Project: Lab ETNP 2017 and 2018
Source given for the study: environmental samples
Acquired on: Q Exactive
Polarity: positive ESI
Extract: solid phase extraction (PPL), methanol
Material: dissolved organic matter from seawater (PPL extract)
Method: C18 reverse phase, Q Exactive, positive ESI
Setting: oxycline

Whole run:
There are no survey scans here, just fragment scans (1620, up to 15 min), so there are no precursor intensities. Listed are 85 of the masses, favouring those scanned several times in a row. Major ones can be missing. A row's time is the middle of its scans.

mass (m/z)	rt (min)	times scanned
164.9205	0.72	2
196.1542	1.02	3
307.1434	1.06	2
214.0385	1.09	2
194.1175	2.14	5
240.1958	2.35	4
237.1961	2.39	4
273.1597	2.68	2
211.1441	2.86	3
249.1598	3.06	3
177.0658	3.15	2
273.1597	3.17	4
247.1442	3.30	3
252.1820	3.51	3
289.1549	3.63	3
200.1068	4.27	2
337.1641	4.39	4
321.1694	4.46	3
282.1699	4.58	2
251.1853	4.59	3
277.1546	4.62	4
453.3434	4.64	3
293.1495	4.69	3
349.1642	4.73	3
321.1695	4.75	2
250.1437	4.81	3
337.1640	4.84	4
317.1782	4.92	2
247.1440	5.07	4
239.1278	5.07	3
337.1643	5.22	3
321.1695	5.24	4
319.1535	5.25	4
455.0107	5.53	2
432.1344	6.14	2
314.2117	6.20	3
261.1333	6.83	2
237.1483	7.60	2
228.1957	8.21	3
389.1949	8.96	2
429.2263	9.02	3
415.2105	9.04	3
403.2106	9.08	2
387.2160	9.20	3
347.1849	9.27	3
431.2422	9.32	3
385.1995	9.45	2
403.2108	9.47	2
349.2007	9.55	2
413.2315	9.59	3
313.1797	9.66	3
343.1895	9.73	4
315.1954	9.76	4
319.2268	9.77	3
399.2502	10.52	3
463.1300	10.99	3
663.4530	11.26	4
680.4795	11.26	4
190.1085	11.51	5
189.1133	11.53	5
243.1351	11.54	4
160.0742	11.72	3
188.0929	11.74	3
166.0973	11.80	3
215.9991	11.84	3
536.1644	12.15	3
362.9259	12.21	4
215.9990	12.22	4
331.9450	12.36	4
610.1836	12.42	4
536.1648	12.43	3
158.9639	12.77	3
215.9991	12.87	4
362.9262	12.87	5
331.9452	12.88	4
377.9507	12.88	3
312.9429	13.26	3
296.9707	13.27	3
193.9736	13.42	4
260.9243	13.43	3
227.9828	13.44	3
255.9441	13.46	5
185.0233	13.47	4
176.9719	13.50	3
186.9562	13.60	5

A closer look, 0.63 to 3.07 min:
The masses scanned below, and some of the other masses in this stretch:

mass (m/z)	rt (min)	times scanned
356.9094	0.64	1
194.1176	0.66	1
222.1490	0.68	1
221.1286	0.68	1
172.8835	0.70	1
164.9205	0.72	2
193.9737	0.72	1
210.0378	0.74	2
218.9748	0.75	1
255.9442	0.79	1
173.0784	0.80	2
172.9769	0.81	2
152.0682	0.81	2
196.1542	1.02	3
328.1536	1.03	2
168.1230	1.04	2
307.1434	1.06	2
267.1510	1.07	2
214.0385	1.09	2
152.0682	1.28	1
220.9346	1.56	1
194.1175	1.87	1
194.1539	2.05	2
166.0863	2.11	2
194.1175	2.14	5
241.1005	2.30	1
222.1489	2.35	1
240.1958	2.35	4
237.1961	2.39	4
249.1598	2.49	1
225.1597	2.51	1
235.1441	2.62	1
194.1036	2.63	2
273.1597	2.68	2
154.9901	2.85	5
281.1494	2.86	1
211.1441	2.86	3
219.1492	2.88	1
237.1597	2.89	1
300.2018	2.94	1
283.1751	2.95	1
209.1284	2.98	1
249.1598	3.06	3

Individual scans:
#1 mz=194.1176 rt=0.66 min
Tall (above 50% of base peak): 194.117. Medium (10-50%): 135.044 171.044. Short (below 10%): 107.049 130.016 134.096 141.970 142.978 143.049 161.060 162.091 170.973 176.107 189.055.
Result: The ion is C11H16NO2+.
Fragment ions:
- 194.117: C11H16NO2+ (precursor)
- 176.107: C11H14NO+ (loss of H2O)
- 135.044: C8H7O2+ (loss of C3H9N)
- 107.049: C7H7O+ (loss of C4H9NO)

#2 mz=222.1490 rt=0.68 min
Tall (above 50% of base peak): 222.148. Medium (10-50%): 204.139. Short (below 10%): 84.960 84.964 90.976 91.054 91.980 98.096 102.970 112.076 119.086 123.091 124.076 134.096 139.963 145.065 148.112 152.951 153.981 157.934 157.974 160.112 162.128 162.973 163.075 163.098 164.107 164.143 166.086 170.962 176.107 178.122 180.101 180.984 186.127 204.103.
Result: The ion is C13H20NO2+.
Fragment ions:
- 222.148: C13H20NO2+ (precursor)
- 204.139: C13H18NO+ (loss of H2O)
- 186.127: C13H16N+ (loss of 2 H2O)
- 180.101: C10H14NO2+ (loss of C3H6)
- 178.122: C11H16NO+ (loss of C2H4O)
- 176.107: C11H14NO+ (loss of C2H6O)
- 166.086: C9H12NO2+ (loss of C4H8)
- 164.143: C11H18N+ (loss of C2H2O2)
- 164.107: C10H14NO+ (loss of C3H6O)
- 163.075: C10H11O2+ (loss of C3H9N)
- 162.128: C11H16N+ (loss of C2H4O2)
- 160.112: C11H14N+ (loss of C2H6O2)
- 148.112: C10H14N+ (loss of C3H6O2)
- 145.065: C10H9O+
- 134.096: C9H12N+ (loss of C4H8O2)
- 124.076: C7H10NO+ (loss of C6H10O)
- 119.086: C9H11+
- 112.076: C6H10NO+
- 98.096: C6H12N+
- 91.054: C7H7+

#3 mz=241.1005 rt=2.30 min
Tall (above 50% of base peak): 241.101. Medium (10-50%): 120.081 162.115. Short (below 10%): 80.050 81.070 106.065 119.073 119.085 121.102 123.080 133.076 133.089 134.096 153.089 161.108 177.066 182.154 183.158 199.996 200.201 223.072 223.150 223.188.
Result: Likely formula C11H16N2O2S ([M+H]+, ion C11H17N2O2S+).
Chance of each structure for C11H16N2O2S [M+H]+:
- 0.18 CS(=O)(=O)N1CCCCC1c1cccnc1 (in silico)
- 0.82 none of these
Fragment ions:
- 241.101: C11H17N2O2S+ (precursor)
- 177.066: C9H9N2O2+
- 162.115: C10H14N2+•
- 161.108: C10H13N2+ (loss of CH4O2S)
- 134.096: C9H12N+
- 133.076: C8H9N2+
- 123.080: C8H11O+
- 121.102: C9H13+
- 120.081: C8H10N+
- 119.085: C9H11+
- 106.065: C7H8N+
- 81.070: C6H9+
- 80.050: C5H6N+

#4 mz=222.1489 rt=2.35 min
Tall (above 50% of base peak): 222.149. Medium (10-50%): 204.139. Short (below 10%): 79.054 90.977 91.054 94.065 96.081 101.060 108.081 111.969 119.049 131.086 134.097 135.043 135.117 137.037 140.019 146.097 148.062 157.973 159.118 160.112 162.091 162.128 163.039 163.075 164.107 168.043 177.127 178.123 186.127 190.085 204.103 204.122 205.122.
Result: The ion is C13H20NO2+.
Fragment ions:
- 222.149: C13H20NO2+ (precursor)
- 205.122: C13H17O2+ (loss of NH3)
- 204.139: C13H18NO+ (loss of H2O)
- 186.127: C13H16N+ (loss of 2 H2O)
- 178.123: C11H16NO+ (loss of C2H4O)
- 177.127: C12H17O+ (loss of CH3NO)
- 164.107: C10H14NO+ (loss of C3H6O)
- 163.075: C10H11O2+ (loss of C3H9N)
- 162.128: C11H16N+ (loss of C2H4O2)
- 162.091: C10H12NO+ (loss of C3H8O)
- 160.112: C11H14N+ (loss of C2H6O2)
- 159.118: C12H15+ (loss of CH5NO2)
- 146.097: C10H12N+ (loss of C3H8O2)
- 135.117: C10H15+ (loss of C3H5NO2)
- 135.043: C8H7O2+ (loss of C5H13N)
- 134.097: C9H12N+ (loss of C4H8O2)
- 119.049: C8H7O+
- 108.081: C7H10N+
- 96.081: C6H10N+
- 94.065: C6H8N+
- 91.054: C7H7+

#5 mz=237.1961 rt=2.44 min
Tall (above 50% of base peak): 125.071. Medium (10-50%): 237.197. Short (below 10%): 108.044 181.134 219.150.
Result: Likely formula C14H24N2O ([M+H]+, ion C14H25N2O+).
Fragment ions:
- 237.197: C14H25N2O+ (precursor)
- 125.071: C6H9N2O+

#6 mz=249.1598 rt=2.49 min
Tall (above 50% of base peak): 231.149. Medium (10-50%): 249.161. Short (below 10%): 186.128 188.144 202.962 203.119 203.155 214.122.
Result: Likely formula C14H20N2O2 ([M+H]+, ion C14H21N2O2+).
Fragment ions:
- 249.161: C14H21N2O2+ (precursor)
- 231.149: C14H19N2O+ (loss of H2O)
- 214.122: C14H16NO+ (loss of H2O + NH3)

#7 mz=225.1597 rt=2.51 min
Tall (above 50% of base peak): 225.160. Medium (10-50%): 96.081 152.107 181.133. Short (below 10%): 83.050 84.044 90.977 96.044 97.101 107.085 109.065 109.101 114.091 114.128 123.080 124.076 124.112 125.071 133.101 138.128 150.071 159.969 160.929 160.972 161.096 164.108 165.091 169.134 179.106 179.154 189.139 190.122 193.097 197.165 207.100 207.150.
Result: Likely formula C12H20N2O2 ([M+H]+, ion C12H21N2O2+).
Fragment ions:
- 225.160: C12H21N2O2+ (precursor)
- 207.150: C12H19N2O+ (loss of H2O)
- 197.165: C11H21N2O+ (loss of CO)
- 190.122: C12H16NO+ (loss of H2O + NH3)
- 189.139: C12H17N2+ (loss of 2 H2O)
- 181.133: C10H17N2O+ (loss of C2H4O)
- 179.154: C11H19N2+ (loss of CH2O2)
- 179.106: C11H15O2+ (loss of CH6N2)
- 169.134: C9H17N2O+ (loss of C3H4O)
- 165.091: C10H13O2+ (loss of C2H8N2)
- 164.108: C10H14NO+ (loss of C2H7NO)
- 161.096: C11H13O+
- 152.107: C9H14NO+ (loss of C3H7NO)
- 138.128: C9H16N+ (loss of C3H5NO2)
- 133.101: C10H13+ (loss of C2H8N2O2)
- 125.071: C6H9N2O+
- 124.112: C8H14N+
- 124.076: C7H10NO+
- 123.080: C8H11O+
- 114.128: C7H16N+
- 114.091: C6H12NO+
- 109.101: C8H13+
- 109.065: C7H9O+
- 107.085: C8H11+
- 97.101: C7H13+
- 96.081: C6H10N+
- 96.044: C5H6NO+
- 84.044: C4H6NO+
- 83.050: C5H7O+

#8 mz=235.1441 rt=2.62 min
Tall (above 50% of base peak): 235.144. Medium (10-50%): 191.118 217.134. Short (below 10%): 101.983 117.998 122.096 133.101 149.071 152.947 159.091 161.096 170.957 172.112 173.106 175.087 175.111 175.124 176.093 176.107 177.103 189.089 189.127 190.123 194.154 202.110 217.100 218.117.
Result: The ion is C13H19N2O2+.
Fragment ions:
- 235.144: C13H19N2O2+ (precursor)
- 218.117: C13H16NO2+ (loss of NH3)
- 217.134: C13H17N2O+ (loss of H2O)
- 191.118: C11H15N2O+ (loss of C2H4O)
- 190.123: C12H16NO+ (loss of CH3NO)
- 176.107: C11H14NO+ (loss of C2H5NO)
- 175.124: C11H15N2+ (loss of C2H4O2)
- 175.087: C10H11N2O+ (loss of C3H8O)
- 173.106: C11H13N2+ (loss of C2H6O2)
- 161.096: C11H13O+ (loss of C2H6N2O)
- 159.091: C10H11N2+ (loss of C3H8O2)
- 149.071: C8H9N2O+ (loss of C5H10O)
- 133.101: C10H13+

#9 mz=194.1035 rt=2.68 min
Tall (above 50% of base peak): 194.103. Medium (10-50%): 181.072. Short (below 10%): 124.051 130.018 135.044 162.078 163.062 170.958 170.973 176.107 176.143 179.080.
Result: Ion formula probably C8H12N5O+. This spectrum alone may not be enough to confirm it.

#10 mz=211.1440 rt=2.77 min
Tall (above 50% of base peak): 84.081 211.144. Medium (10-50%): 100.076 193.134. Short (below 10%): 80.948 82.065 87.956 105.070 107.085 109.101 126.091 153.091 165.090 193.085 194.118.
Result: Likely formula C11H18N2O2 ([M+H]+, ion C11H19N2O2+).
Fragment ions:
- 211.144: C11H19N2O2+ (precursor)
- 194.118: C11H16NO2+ (loss of NH3)
- 193.134: C11H17N2O+ (loss of H2O)
- 100.076: C5H10NO+
- 84.081: C5H10N+

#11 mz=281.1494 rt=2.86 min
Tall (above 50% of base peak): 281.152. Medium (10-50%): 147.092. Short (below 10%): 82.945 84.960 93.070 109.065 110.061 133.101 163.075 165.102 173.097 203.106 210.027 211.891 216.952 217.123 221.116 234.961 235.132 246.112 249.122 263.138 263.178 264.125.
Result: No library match. Ranked ion formulas (unconfirmed): C14H21N2O4+ 0.84. The first would be C14H20N2O4 as [M+H]+. By mass alone: 147.092 C9H11N2+.

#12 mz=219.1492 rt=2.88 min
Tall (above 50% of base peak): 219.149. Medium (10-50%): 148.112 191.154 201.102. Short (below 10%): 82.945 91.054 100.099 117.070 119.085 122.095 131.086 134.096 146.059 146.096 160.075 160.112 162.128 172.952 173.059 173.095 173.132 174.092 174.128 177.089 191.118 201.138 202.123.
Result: Likely formula C13H18N2O ([M+H]+, ion C13H19N2O+).
Fragment ions:
- 219.149: C13H19N2O+ (precursor)
- 202.123: C13H16NO+ (loss of NH3)
- 201.138: C13H17N2+ (loss of H2O)
- 191.154: C12H19N2+ (loss of CO)
- 191.118: C11H15N2O+ (loss of C2H4)
- 174.128: C12H16N+ (loss of CH3NO)
- 174.092: C11H12NO+ (loss of C2H7N)
- 173.095: C12H13O+ (loss of CH6N2)
- 162.128: C11H16N+ (loss of C2H3NO)
- 148.112: C10H14N+ (loss of C3H5NO)
- 146.096: C10H12N+ (loss of C3H7NO)
- 134.096: C9H12N+ (loss of C4H7NO)
- 131.086: C10H11+ (loss of C3H8N2O)
- 117.070: C9H9+
- 91.054: C7H7+

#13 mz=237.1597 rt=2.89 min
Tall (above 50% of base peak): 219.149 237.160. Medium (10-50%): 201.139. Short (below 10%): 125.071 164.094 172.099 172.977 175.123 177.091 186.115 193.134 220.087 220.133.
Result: The ion is C13H21N2O2+.
Fragment ions:
- 237.160: C13H21N2O2+ (precursor)
- 219.149: C13H19N2O+ (loss of H2O)
- 201.139: C13H17N2+ (loss of 2 H2O)
- 175.123: C11H15N2+ (loss of C2H6O2)

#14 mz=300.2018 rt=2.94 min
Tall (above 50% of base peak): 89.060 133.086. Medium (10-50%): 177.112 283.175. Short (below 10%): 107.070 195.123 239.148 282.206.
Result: [M+NH4]+ of C12H26O7: Hexaethylene glycol, OCCOCCOCCOCCOCCOCCO.
Chance of each structure for C12H26O7 [M+NH4]+:
- 0.95 Hexaethylene glycol, OCCOCCOCCOCCOCCOCCO
- 0.05 none of these
Fragment ions:
- 283.175: C12H27O7+ (loss of NH3)
- 133.086: C6H13O3+
- 89.060: C4H9O2+

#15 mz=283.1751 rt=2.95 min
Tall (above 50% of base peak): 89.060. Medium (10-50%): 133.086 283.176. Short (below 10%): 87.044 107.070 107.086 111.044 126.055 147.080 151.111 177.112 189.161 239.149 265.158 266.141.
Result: Comes out with scan 14, and together they fit one molecule, C12H26O7, as [M+NH4]+ there and [M+H]+ here. Level 2: Hexaethylene glycol | C12H26O7 | [M+H]+ | OCCOCCOCCOCCOCCOCCO.
Fragment ions:
- 283.176: C12H27O7+ (precursor)
- 239.149: C10H23O6+ (loss of C2H4O)
- 177.112: C8H17O4+
- 133.086: C6H13O3+
- 89.060: C4H9O2+
- 87.044: C4H7O2+

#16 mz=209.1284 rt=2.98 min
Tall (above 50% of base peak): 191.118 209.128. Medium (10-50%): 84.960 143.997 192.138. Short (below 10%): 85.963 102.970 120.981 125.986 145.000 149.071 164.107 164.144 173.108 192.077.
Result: Ion formula probably C11H17N2O2+.
Fragment ions:
- 209.128: C11H17N2O2+ (precursor)
- 191.118: C11H15N2O+ (loss of H2O)
- 164.107: C10H14NO+ (loss of CH3NO)

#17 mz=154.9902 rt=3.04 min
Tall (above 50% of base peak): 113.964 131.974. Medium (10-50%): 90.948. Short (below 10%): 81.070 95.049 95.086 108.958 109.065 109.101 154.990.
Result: Probably not a sample metabolite as such: iron adduct ion, FeC4H7N2O+.

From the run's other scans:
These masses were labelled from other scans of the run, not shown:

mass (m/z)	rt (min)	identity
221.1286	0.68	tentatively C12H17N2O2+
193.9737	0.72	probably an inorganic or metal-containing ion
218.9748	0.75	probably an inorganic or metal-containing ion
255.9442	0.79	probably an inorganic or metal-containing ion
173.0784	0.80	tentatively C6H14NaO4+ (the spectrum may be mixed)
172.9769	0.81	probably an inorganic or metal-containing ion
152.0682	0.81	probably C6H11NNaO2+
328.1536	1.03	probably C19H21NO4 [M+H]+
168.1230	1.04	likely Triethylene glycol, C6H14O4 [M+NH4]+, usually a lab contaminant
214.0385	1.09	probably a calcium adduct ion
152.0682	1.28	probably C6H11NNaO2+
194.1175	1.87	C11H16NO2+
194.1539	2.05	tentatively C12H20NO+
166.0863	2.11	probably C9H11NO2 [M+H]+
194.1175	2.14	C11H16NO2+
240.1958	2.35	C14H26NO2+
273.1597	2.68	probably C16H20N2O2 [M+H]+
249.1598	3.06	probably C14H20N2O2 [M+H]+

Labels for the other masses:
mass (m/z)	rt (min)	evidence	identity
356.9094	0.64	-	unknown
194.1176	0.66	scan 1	C11H16NO2+
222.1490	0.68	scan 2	C13H20NO2+
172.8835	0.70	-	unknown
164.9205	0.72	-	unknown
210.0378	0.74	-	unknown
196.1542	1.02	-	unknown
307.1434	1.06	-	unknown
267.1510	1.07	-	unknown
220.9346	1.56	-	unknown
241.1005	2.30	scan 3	probably C11H16N2O2S [M+H]+
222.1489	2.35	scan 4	C13H20NO2+
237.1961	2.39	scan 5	probably C14H24N2O [M+H]+
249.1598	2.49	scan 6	probably C14H20N2O2 [M+H]+
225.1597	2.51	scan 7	probably C12H20N2O2 [M+H]+
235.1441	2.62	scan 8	C13H19N2O2+
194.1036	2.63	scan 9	tentatively C8H12N5O+
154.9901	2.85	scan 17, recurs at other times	probably an iron adduct ion (perhaps background, or a peak's tail)
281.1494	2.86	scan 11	unknown
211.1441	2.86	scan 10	probably C11H18N2O2 [M+H]+
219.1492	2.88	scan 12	probably C13H18N2O [M+H]+
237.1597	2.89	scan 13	C13H21N2O2+
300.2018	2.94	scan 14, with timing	probably [M+NH4]+ of the molecule that gives 283.1751 (putatively Hexaethylene glycol), usually a lab contaminant
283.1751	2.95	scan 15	putatively Hexaethylene glycol, C12H26O7 [M+H]+, usually a lab contaminant
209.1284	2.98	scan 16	tentatively C11H17N2O2+

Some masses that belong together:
- At 2.95 min, 2 masses probably come from one molecule, putatively Hexaethylene glycol (C12H26O7), usually a lab contaminant: 283.1751 [M+H]+ and 300.2018 [M+NH4]+.